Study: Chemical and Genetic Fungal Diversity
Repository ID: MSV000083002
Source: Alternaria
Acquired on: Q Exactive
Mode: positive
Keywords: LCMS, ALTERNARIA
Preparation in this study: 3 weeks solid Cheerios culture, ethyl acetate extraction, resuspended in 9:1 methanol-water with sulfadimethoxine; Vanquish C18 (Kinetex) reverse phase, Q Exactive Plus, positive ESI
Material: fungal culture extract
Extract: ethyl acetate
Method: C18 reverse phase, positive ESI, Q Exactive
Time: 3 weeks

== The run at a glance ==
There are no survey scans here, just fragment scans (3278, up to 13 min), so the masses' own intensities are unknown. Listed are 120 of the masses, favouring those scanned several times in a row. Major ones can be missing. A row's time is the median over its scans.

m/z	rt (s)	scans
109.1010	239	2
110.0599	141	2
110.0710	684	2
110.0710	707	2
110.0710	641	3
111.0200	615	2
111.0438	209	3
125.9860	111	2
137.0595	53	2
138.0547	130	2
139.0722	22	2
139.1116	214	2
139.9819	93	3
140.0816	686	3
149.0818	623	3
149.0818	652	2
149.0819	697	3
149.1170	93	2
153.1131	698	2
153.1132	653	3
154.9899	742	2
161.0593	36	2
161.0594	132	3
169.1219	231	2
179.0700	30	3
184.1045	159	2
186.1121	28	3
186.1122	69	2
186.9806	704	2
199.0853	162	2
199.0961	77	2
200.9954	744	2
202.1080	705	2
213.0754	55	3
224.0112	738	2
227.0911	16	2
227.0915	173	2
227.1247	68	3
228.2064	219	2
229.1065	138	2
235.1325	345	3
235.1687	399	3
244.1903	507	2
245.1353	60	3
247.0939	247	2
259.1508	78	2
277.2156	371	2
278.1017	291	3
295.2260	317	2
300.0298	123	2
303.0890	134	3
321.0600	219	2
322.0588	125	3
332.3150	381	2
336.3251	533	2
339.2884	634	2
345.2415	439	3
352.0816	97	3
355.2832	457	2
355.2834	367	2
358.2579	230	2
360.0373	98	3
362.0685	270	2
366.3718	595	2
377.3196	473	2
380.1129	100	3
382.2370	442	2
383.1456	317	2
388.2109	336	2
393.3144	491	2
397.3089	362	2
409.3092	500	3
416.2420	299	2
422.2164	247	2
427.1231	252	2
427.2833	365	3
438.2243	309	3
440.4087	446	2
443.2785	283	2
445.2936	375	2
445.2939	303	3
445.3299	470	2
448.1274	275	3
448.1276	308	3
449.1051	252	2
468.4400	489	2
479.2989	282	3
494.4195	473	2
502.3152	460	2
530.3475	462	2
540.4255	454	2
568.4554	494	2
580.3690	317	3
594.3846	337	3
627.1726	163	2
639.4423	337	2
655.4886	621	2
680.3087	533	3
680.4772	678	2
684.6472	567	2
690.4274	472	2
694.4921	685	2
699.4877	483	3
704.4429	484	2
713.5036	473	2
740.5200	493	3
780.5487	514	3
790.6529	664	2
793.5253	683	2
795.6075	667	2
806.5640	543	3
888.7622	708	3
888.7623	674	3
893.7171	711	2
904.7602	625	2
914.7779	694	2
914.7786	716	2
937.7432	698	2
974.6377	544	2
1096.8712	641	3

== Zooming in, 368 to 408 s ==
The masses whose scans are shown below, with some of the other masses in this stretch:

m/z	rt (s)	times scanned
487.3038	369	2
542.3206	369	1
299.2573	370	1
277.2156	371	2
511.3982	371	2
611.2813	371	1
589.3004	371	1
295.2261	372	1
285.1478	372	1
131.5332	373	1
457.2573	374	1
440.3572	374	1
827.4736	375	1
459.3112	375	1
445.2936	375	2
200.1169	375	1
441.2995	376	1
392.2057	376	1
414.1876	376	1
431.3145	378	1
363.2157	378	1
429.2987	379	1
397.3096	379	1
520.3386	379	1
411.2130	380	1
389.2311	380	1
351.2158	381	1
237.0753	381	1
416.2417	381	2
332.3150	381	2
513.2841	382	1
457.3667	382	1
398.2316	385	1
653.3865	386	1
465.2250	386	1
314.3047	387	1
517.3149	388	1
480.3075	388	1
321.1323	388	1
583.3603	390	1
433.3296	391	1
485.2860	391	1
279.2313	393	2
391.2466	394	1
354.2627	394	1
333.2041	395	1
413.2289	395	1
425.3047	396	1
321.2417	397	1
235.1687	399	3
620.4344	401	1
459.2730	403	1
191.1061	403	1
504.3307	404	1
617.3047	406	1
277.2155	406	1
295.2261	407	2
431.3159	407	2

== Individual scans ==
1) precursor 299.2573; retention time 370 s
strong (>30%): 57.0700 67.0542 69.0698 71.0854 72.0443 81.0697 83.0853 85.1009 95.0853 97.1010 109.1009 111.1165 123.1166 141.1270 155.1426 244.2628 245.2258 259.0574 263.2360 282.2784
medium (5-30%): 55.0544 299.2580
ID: C18H35O3+; most likely C18H34O3 as [M+H]+. No structure assigned.
Possible structures for C18H34O3 [M+H]+ (probability):
  9-Oxooctadecanoic acid, CCCCCCCCCC(=O)CCCCCCCC(=O)O (46%)
  10-Oxooctadecanoic acid, CCCCCCCCC(=O)CCCCCCCCC(=O)O (5%)
  FA 18:1+1O, CCCCCCCCC1OC1CCCCCCCC(=O)O (4%)
  something else (45%)
Peak formulas, by exact mass:
  55.0544 = C4H7+
  57.0700 = C4H9+
  67.0542 = C5H7+
  69.0698 = C5H9+
  71.0854 = C5H11+
  81.0697 = C6H9+
  83.0853 = C6H11+
  85.1009 = C6H13+
  95.0853 = C7H11+
  97.1010 = C7H13+
  109.1009 = C8H13+
  111.1165 = C8H15+
  123.1166 = C9H15+
  141.1270 = C9H17O+
  155.1426 = C10H19O+
  245.2258 = C18H29+
  263.2360 = C18H31O+
  299.2580 = C18H35O3+ precursor

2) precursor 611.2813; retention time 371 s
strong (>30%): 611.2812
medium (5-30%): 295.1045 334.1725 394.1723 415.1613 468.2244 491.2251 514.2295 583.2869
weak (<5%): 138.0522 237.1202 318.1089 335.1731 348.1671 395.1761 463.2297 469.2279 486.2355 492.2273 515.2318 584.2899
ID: Ion formula probably C33H40N4NaO6+.
Possible structures for C33H40N4O6 [M+Na]+ (probability):
  CC(C)C1NC(=O)C2CCCN2C(=O)C(Cc2ccccc2)NC(=O)C(Cc2ccccc2)OC(=O)C2CCCN2C1=O (in silico) (13%)
  something else (87%)
Peak formulas, by exact mass:
  138.0522 = C5H9NNaO2+
  237.1202 = C10H18N2NaO3+
  295.1045 = C15H16N2NaO3+
  334.1725 = C15H25N3NaO4+
  348.1671 = C19H23N3NaO2+
  394.1723 = C20H25N3NaO4+
  463.2297 = C24H32N4NaO4+
  468.2244 = C27H31N3NaO3+
  486.2355 = C27H33N3NaO4+
  491.2251 = C25H32N4NaO5+
  514.2295 = C28H33N3NaO5+
  583.2869 = C32H40N4NaO5+
  611.2812 = C33H40N4NaO6+ precursor

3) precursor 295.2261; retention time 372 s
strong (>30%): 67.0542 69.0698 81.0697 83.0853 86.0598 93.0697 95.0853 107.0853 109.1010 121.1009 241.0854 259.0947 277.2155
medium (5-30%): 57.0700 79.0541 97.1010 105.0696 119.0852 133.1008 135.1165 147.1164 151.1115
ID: The ion is C18H31O3+.
Peak formulas, by exact mass:
  57.0700 = C4H9+
  67.0542 = C5H7+
  69.0698 = C5H9+
  79.0541 = C6H7+
  81.0697 = C6H9+
  83.0853 = C6H11+
  93.0697 = C7H9+
  95.0853 = C7H11+
  97.1010 = C7H13+
  105.0696 = C8H9+
  107.0853 = C8H11+
  109.1010 = C8H13+
  119.0852 = C9H11+
  121.1009 = C9H13+
  133.1008 = C10H13+
  135.1165 = C10H15+
  147.1164 = C11H15+
  151.1115 = C10H15O+
  277.2155 = C18H29O2+

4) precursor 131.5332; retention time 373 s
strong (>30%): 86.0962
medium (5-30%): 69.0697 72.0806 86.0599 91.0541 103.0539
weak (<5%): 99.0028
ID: No annotation.

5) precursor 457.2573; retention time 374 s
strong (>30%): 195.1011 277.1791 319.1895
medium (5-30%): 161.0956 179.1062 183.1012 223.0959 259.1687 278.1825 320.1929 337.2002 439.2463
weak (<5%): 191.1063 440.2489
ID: The ion is C27H37O6+.
Peak formulas, by exact mass:
  161.0956 = C11H13O+
  179.1062 = C11H15O2+
  183.1012 = C10H15O3+
  191.1063 = C12H15O2+
  195.1011 = C11H15O3+
  223.0959 = C12H15O4+
  259.1687 = C17H23O2+
  277.1791 = C17H25O3+
  319.1895 = C19H27O4+
  337.2002 = C19H29O5+
  439.2463 = C27H35O5+

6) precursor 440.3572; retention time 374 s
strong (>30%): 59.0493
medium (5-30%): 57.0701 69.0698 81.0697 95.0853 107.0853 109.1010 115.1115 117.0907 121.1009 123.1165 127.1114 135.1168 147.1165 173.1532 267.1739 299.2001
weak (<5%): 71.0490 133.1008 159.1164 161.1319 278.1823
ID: C22H50NO7+; most likely C22H46O7 as [M+NH4]+. No structure assigned. Likely class: Organooxygen compounds. A better scan would help confirm this.
Possible structures for C22H46O7 [M+NH4]+ (probability):
  CCCCOCC(C)OCC(C)OCC(C)OCC(C)OCC(C)OCC(C)O (24%)
  CCCCOC(C)COC(C)COC(C)COC(C)COC(C)COC(C)CO (14%)
  CC(C)COC(C)COC(C)COC(C)COC(C)COC(C)COC(C)CO (3%)
  something else (59%)
Peak formulas, by exact mass:
  57.0701 = C4H9+
  59.0493 = C3H7O+
  69.0698 = C5H9+
  71.0490 = C4H7O+
  81.0697 = C6H9+
  95.0853 = C7H11+
  107.0853 = C8H11+
  109.1010 = C8H13+
  115.1115 = C7H15O+
  117.0907 = C6H13O2+
  121.1009 = C9H13+
  123.1165 = C9H15+
  127.1114 = C8H15O+
  133.1008 = C10H13+
  135.1168 = C10H15+
  147.1165 = C11H15+
  159.1164 = C12H15+
  161.1319 = C12H17+
  173.1532 = C10H21O2+

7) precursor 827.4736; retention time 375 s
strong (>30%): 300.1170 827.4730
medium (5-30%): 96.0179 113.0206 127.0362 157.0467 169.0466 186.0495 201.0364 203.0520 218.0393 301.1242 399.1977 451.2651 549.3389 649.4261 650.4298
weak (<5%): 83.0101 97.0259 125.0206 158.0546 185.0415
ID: C41H72NaO15+; most likely C41H72O15 as [M+Na]+. No structure assigned.
Possible structures for C41H72O15 [M+Na]+ (probability):
  CCC(C)CC(C)C=C(C)C(OC1OC(CO)C(O)C(O)C1O)C(C)C=C(C)C(O)C(C)C=C(C)C(O)C(C)C=C(C)C(=O)OC(C(O)CO)C(O)C(O)CO (4%)
  CCC(C)CC(C)C=C(C)C(OC1OC(CO)C(O)C(O)C1O)C(C)C=C(C)C(O)C(C)C=C(C)C(O)C(C)C=C(C)C(=O)OC(CO)C(O)C(O)C(O)CO (4%)
  CCC(C)CC(C)C=C(C)C(OC1OC(CO)C(O)C(O)C1O)C(C)C=C(C)C(O)C(C)C=C(C)C(O)C(C)C=C(C)C(=O)OCC(O)C(O)C(O)C(O)CO (4%)
  something else (88%)
Peak formulas, by exact mass:
  83.0101 = C2H4NaO2+
  97.0259 = C3H6NaO2+
  113.0206 = C3H6NaO3+
  125.0206 = C4H6NaO3+
  127.0362 = C4H8NaO3+
  157.0467 = C5H10NaO4+
  169.0466 = C6H10NaO4+
  185.0415 = C6H10NaO5+
  201.0364 = C6H10NaO6+
  203.0520 = C6H12NaO6+
  301.1242 = C12H22NaO7+
  399.1977 = C18H32NaO8+
  451.2651 = C23H40NaO7+
  549.3389 = C29H50NaO8+
  649.4261 = C35H62NaO9+
  827.4730 = C41H72NaO15+ precursor

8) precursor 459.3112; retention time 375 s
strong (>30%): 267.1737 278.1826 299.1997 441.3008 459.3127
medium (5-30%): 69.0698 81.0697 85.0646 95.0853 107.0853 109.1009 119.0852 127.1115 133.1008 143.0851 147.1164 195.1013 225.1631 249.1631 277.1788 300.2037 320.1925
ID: C28H43O5+; most likely C28H42O5 as [M+H]+. No structure assigned.
Peak formulas, by exact mass:
  69.0698 = C5H9+
  81.0697 = C6H9+
  85.0646 = C5H9O+
  95.0853 = C7H11+
  107.0853 = C8H11+
  109.1009 = C8H13+
  119.0852 = C9H11+
  127.1115 = C8H15O+
  133.1008 = C10H13+
  143.0851 = C11H11+
  147.1164 = C11H15+
  195.1013 = C11H15O3+
  225.1631 = C17H21+
  249.1631 = C19H21+
  267.1737 = C19H23O+
  277.1788 = C17H25O3+
  299.1997 = C20H27O2+
  459.3127 = C28H43O5+ precursor

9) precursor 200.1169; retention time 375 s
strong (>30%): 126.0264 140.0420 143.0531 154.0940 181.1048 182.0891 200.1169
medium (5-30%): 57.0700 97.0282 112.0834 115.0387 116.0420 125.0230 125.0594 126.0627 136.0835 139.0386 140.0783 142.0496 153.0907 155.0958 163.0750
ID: Small ions: 142.0496 C6H8NO3+, 125.0594 C7H9O2+, 57.0700 C4H9+.

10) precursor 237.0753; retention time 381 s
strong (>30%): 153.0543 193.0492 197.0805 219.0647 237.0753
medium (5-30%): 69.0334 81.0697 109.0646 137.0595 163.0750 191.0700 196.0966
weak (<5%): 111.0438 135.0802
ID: Tentatively Radicinin, CC=Cc1cc2c(c(=O)o1)C(=O)C(O)C(C)O2 or a related isomer (C12H12O5, [M+H]+).
Possible structures for C12H12O5 [M+H]+ (probability):
  Radicinin, CC=Cc1cc2c(c(=O)o1)C(=O)C(O)C(C)O2 (34%)
  CC=Cc1cc2c(c(=O)o1)C(=O)C(O)(CC)O2 (12%)
  something else (54%)
Peak formulas, by exact mass:
  69.0334 = C4H5O+
  81.0697 = C6H9+
  109.0646 = C7H9O+
  111.0438 = C6H7O2+
  135.0802 = C9H11O+
  137.0595 = C8H9O2+
  153.0543 = C8H9O3+
  163.0750 = C10H11O2+
  191.0700 = C11H11O3+
  193.0492 = C10H9O4+
  219.0647 = C12H11O4+
  237.0753 = C12H13O5+ precursor

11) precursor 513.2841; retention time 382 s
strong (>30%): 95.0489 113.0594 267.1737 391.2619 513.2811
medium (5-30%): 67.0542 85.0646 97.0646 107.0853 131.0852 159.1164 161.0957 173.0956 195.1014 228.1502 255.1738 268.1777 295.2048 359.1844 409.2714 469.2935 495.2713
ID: Level 4: C30H41O7+.
Peak formulas, by exact mass:
  67.0542 = C5H7+
  85.0646 = C5H9O+
  95.0489 = C6H7O+
  97.0646 = C6H9O+
  107.0853 = C8H11+
  113.0594 = C6H9O2+
  131.0852 = C10H11+
  159.1164 = C12H15+
  161.0957 = C11H13O+
  173.0956 = C12H13O+
  195.1014 = C11H15O3+
  255.1738 = C18H23O+
  267.1737 = C19H23O+
  295.2048 = C21H27O+
  359.1844 = C21H27O5+
  391.2619 = C27H35O2+
  409.2714 = C27H37O3+
  469.2935 = C29H41O5+
  495.2713 = C30H39O6+
  513.2811 = C30H41O7+ precursor

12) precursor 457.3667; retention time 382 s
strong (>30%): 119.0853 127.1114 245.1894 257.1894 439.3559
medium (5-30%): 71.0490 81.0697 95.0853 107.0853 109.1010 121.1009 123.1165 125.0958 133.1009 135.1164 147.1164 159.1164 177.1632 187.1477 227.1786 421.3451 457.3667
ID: C30H49O3+; most likely C30H48O3 as [M+H]+. No structure assigned.
Peak formulas, by exact mass:
  71.0490 = C4H7O+
  81.0697 = C6H9+
  95.0853 = C7H11+
  107.0853 = C8H11+
  109.1010 = C8H13+
  119.0853 = C9H11+
  121.1009 = C9H13+
  123.1165 = C9H15+
  125.0958 = C8H13O+
  127.1114 = C8H15O+
  133.1009 = C10H13+
  135.1164 = C10H15+
  147.1164 = C11H15+
  159.1164 = C12H15+
  177.1632 = C13H21+
  187.1477 = C14H19+
  227.1786 = C17H23+
  245.1894 = C17H25O+
  257.1894 = C18H25O+
  421.3451 = C30H45O+
  439.3559 = C30H47O2+
  457.3667 = C30H49O3+ precursor

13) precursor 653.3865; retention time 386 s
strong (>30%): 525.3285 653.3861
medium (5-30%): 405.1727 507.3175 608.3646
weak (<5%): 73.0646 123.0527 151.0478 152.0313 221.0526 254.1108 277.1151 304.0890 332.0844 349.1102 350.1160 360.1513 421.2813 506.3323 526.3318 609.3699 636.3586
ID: C34H54N4NaO7+; most likely C34H54N4O7 as [M+Na]+. No structure assigned.
Peak formulas, by exact mass:
  73.0646 = C4H9O+
  123.0527 = C4H8N2NaO+
  151.0478 = C5H8N2NaO2+
  152.0313 = C5H7NNaO3+
  221.0526 = C8H10N2NaO4+
  254.1108 = C9H17N3NaO4+
  277.1151 = C12H18N2NaO4+
  304.0890 = C12H15N3NaO5+
  332.0844 = C13H15N3NaO6+
  349.1102 = C13H18N4NaO6+
  360.1513 = C16H23N3NaO5+
  405.1727 = C17H26N4NaO6+
  608.3646 = C33H51N3NaO6+
  636.3586 = C34H51N3NaO7+
  653.3861 = C34H54N4NaO7+ precursor

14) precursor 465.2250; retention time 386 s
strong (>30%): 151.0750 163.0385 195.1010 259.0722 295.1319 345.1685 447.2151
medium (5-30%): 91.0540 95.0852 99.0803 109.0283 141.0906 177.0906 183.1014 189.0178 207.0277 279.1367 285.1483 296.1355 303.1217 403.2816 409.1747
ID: Ion formula probably C28H33O6+. A better scan would help confirm this.
Peak formulas, by exact mass:
  91.0540 = C7H7+
  95.0852 = C7H11+
  99.0803 = C6H11O+
  109.0283 = C6H5O2+
  141.0906 = C8H13O2+
  151.0750 = C9H11O2+
  163.0385 = C9H7O3+
  177.0906 = C11H13O2+
  183.1014 = C10H15O3+
  195.1010 = C11H15O3+
  207.0277 = C10H7O5+
  279.1367 = C19H19O2+
  285.1483 = C18H21O3+
  295.1319 = C19H19O3+
  303.1217 = C17H19O5+
  345.1685 = C20H25O5+
  447.2151 = C28H31O5+

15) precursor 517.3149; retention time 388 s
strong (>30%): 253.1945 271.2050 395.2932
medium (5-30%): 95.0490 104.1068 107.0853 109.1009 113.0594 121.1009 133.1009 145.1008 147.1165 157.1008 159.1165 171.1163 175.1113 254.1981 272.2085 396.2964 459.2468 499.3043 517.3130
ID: C30H45O7+; most likely C30H44O7 as [M+H]+. No structure assigned.
Peak formulas, by exact mass:
  95.0490 = C6H7O+
  107.0853 = C8H11+
  109.1009 = C8H13+
  113.0594 = C6H9O2+
  121.1009 = C9H13+
  133.1009 = C10H13+
  145.1008 = C11H13+
  147.1165 = C11H15+
  157.1008 = C12H13+
  159.1165 = C12H15+
  171.1163 = C13H15+
  175.1113 = C12H15O+
  253.1945 = C19H25+
  271.2050 = C19H27O+
  395.2932 = C27H39O2+
  499.3043 = C30H43O6+
  517.3130 = C30H45O7+ precursor

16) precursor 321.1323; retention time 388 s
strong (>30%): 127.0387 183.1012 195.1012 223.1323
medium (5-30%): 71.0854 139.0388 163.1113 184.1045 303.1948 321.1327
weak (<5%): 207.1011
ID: C17H21O6+; most likely C17H20O6 as [M+H]+. No structure assigned.
Peak formulas, by exact mass:
  71.0854 = C5H11+
  127.0387 = C6H7O3+
  139.0388 = C7H7O3+
  163.1113 = C11H15O+
  183.1012 = C10H15O3+
  195.1012 = C11H15O3+
  207.1011 = C12H15O3+
  223.1323 = C13H19O3+
  321.1327 = C17H21O6+ precursor

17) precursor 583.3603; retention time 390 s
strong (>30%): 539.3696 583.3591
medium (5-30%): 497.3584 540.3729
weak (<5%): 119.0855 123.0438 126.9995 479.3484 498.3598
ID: C33H52NaO7+; most likely C33H52O7 as [M+Na]+. No structure assigned.
Peak formulas, by exact mass:
  119.0855 = C9H11+
  123.0438 = C7H7O2+
  126.9995 = C3H4NaO4+
  479.3484 = C30H48NaO3+
  497.3584 = C30H50NaO4+
  539.3696 = C32H52NaO5+
  583.3591 = C33H52NaO7+ precursor

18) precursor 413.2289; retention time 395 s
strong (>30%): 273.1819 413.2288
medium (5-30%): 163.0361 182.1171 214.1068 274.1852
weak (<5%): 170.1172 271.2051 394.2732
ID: C23H34NaO5+; most likely C23H34O5 as [M+Na]+. No structure assigned.
Possible structures for C23H34O5 [M+Na]+ (probability):
  Tricycloalternarene D, CC(=O)COC(C)CCCC(C)C1=CCC2(C)OC3=C(CC12)C(=O)C(O)CC3 (42%)
  CC(=O)OCC(C)CCCC(C)C1=CCC2(C)OC3=C(CC12)C(=O)C(O)CC3 (10%)
  something else (48%)
Peak formulas, by exact mass:
  163.0361 = C7H8NaO3+
  271.2051 = C19H27O+
  273.1819 = C16H26NaO2+
  413.2288 = C23H34NaO5+ precursor

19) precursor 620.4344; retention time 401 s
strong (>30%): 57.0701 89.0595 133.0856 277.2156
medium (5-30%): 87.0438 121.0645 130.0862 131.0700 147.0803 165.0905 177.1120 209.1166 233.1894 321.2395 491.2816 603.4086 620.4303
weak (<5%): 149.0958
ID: The ion is C32H62NO10+.
Peak formulas, by exact mass:
  57.0701 = C4H9+
  87.0438 = C4H7O2+
  89.0595 = C4H9O2+
  121.0645 = C8H9O+
  131.0700 = C6H11O3+
  133.0856 = C6H13O3+
  147.0803 = C10H11O+
  149.0958 = C10H13O+
  165.0905 = C10H13O2+
  177.1120 = C8H17O4+
  209.1166 = C12H17O3+
  233.1894 = C16H25O+
  277.2156 = C18H29O2+
  603.4086 = C32H59O10+
  620.4303 = C32H62NO10+ precursor

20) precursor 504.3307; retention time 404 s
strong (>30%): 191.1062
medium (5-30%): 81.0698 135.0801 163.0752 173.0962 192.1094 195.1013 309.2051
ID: C29H46NO6+; most likely C29H42O6 as [M+NH4]+. No structure assigned.
Peak formulas, by exact mass:
  81.0698 = C6H9+
  135.0801 = C9H11O+
  163.0752 = C10H11O2+
  173.0962 = C12H13O+
  191.1062 = C12H15O2+
  195.1013 = C11H15O3+
  309.2051 = C18H29O4+

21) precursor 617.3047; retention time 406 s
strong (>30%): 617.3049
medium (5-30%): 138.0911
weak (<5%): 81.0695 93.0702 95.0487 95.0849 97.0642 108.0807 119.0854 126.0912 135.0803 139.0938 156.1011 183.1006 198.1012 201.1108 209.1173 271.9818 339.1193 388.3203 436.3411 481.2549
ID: Small ions: 138.0911 C8H12NO+, 135.0803 C9H11O+, 126.0912 C7H12NO+, 119.0854 C9H11+, 108.0807 C7H10N+, 97.0642 C6H9O+, 95.0849 C7H11+, 95.0487 C6H7O+, 93.0702 C7H9+, 81.0695 C6H9+.

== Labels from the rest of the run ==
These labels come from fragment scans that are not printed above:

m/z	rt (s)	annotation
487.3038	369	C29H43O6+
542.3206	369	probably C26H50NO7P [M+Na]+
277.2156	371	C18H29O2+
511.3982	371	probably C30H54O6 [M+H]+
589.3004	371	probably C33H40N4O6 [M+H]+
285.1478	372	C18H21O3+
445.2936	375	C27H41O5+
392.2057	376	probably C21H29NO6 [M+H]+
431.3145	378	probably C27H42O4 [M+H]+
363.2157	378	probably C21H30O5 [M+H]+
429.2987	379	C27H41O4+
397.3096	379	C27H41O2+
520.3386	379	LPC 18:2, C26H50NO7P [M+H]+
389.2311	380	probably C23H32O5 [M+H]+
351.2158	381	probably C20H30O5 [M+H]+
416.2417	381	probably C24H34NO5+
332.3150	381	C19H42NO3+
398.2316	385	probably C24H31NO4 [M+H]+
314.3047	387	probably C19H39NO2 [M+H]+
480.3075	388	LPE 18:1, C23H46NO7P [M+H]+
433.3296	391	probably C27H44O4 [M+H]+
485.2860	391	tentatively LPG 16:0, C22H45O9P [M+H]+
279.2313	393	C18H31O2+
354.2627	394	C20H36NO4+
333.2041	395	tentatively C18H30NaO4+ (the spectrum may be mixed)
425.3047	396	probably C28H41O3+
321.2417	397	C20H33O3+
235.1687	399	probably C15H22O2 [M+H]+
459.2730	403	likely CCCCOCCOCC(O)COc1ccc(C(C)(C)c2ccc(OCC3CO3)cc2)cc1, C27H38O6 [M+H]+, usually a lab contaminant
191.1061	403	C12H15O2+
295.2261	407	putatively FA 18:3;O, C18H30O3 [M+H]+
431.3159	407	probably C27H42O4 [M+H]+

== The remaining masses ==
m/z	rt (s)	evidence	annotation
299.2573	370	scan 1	probably C18H34O3 [M+H]+
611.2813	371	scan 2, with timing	probably [M+Na]+ of the molecule that gives 589.3004 (C33H40N4O6)
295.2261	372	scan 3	C18H31O3+
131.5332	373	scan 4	unknown
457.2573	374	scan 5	C27H37O6+
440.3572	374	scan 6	probably C22H46O7 [M+NH4]+
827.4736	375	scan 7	probably C41H72O15 [M+Na]+
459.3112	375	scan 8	probably C28H42O5 [M+H]+
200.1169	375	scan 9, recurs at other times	unknown (perhaps background, or a peak's tail)
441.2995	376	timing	probably [M+H-H2O]+ of the molecule that gives 459.3112 (C28H42O5)
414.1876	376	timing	probably [M+Na]+ of the molecule that gives 392.2057 (C21H29NO6)
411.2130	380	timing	probably [M+Na]+ of the molecule that gives 389.2311 (C23H32O5)
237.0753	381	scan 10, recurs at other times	tentatively Radicinin or an isomer, C12H12O5 [M+H]+ (perhaps background, or a peak's tail)
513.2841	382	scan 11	C30H41O7+
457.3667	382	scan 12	probably C30H48O3 [M+H]+
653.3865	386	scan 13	probably C34H54N4O7 [M+Na]+
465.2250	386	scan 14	tentatively C28H33O6+
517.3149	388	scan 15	probably C30H44O7 [M+H]+
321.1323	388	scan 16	probably C17H20O6 [M+H]+
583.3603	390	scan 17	probably C33H52O7 [M+Na]+
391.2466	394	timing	probably [M+H]+ of the molecule that gives 413.2289 (C23H34O5)
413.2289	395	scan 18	probably C23H34O5 [M+Na]+
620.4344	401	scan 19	C32H62NO10+, in a PEG-type series, so probably a contaminant
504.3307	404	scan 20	probably C29H42O6 [M+NH4]+
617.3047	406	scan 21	unknown
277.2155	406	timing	probably [M+H-H2O]+ of the molecule that gives 295.2261 (putatively FA 18:3;O)

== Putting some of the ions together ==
- At 371 s, 2 masses probably come from one molecule, C33H40N4O6: 589.3004 [M+H]+ and 611.2813 [M+Na]+.
- At 375 s, 2 masses probably come from one molecule, C28H42O5: 459.3112 [M+H]+ and 441.2995 [M+H-H2O]+.
- At 376 s, 2 masses probably come from one molecule, C21H29NO6: 392.2057 [M+H]+ and 414.1876 [M+Na]+.
- At 380 s, 2 masses probably come from one molecule, C23H32O5: 389.2311 [M+H]+ and 411.2130 [M+Na]+.
- At 395 s, 2 masses probably come from one molecule, C23H34O5: 413.2289 [M+Na]+ and 391.2466 [M+H]+.
- At 407 s, 2 masses probably come from one molecule, putatively FA 18:3;O (C18H30O3): 295.2261 [M+H]+ and 277.2155 [M+H-H2O]+.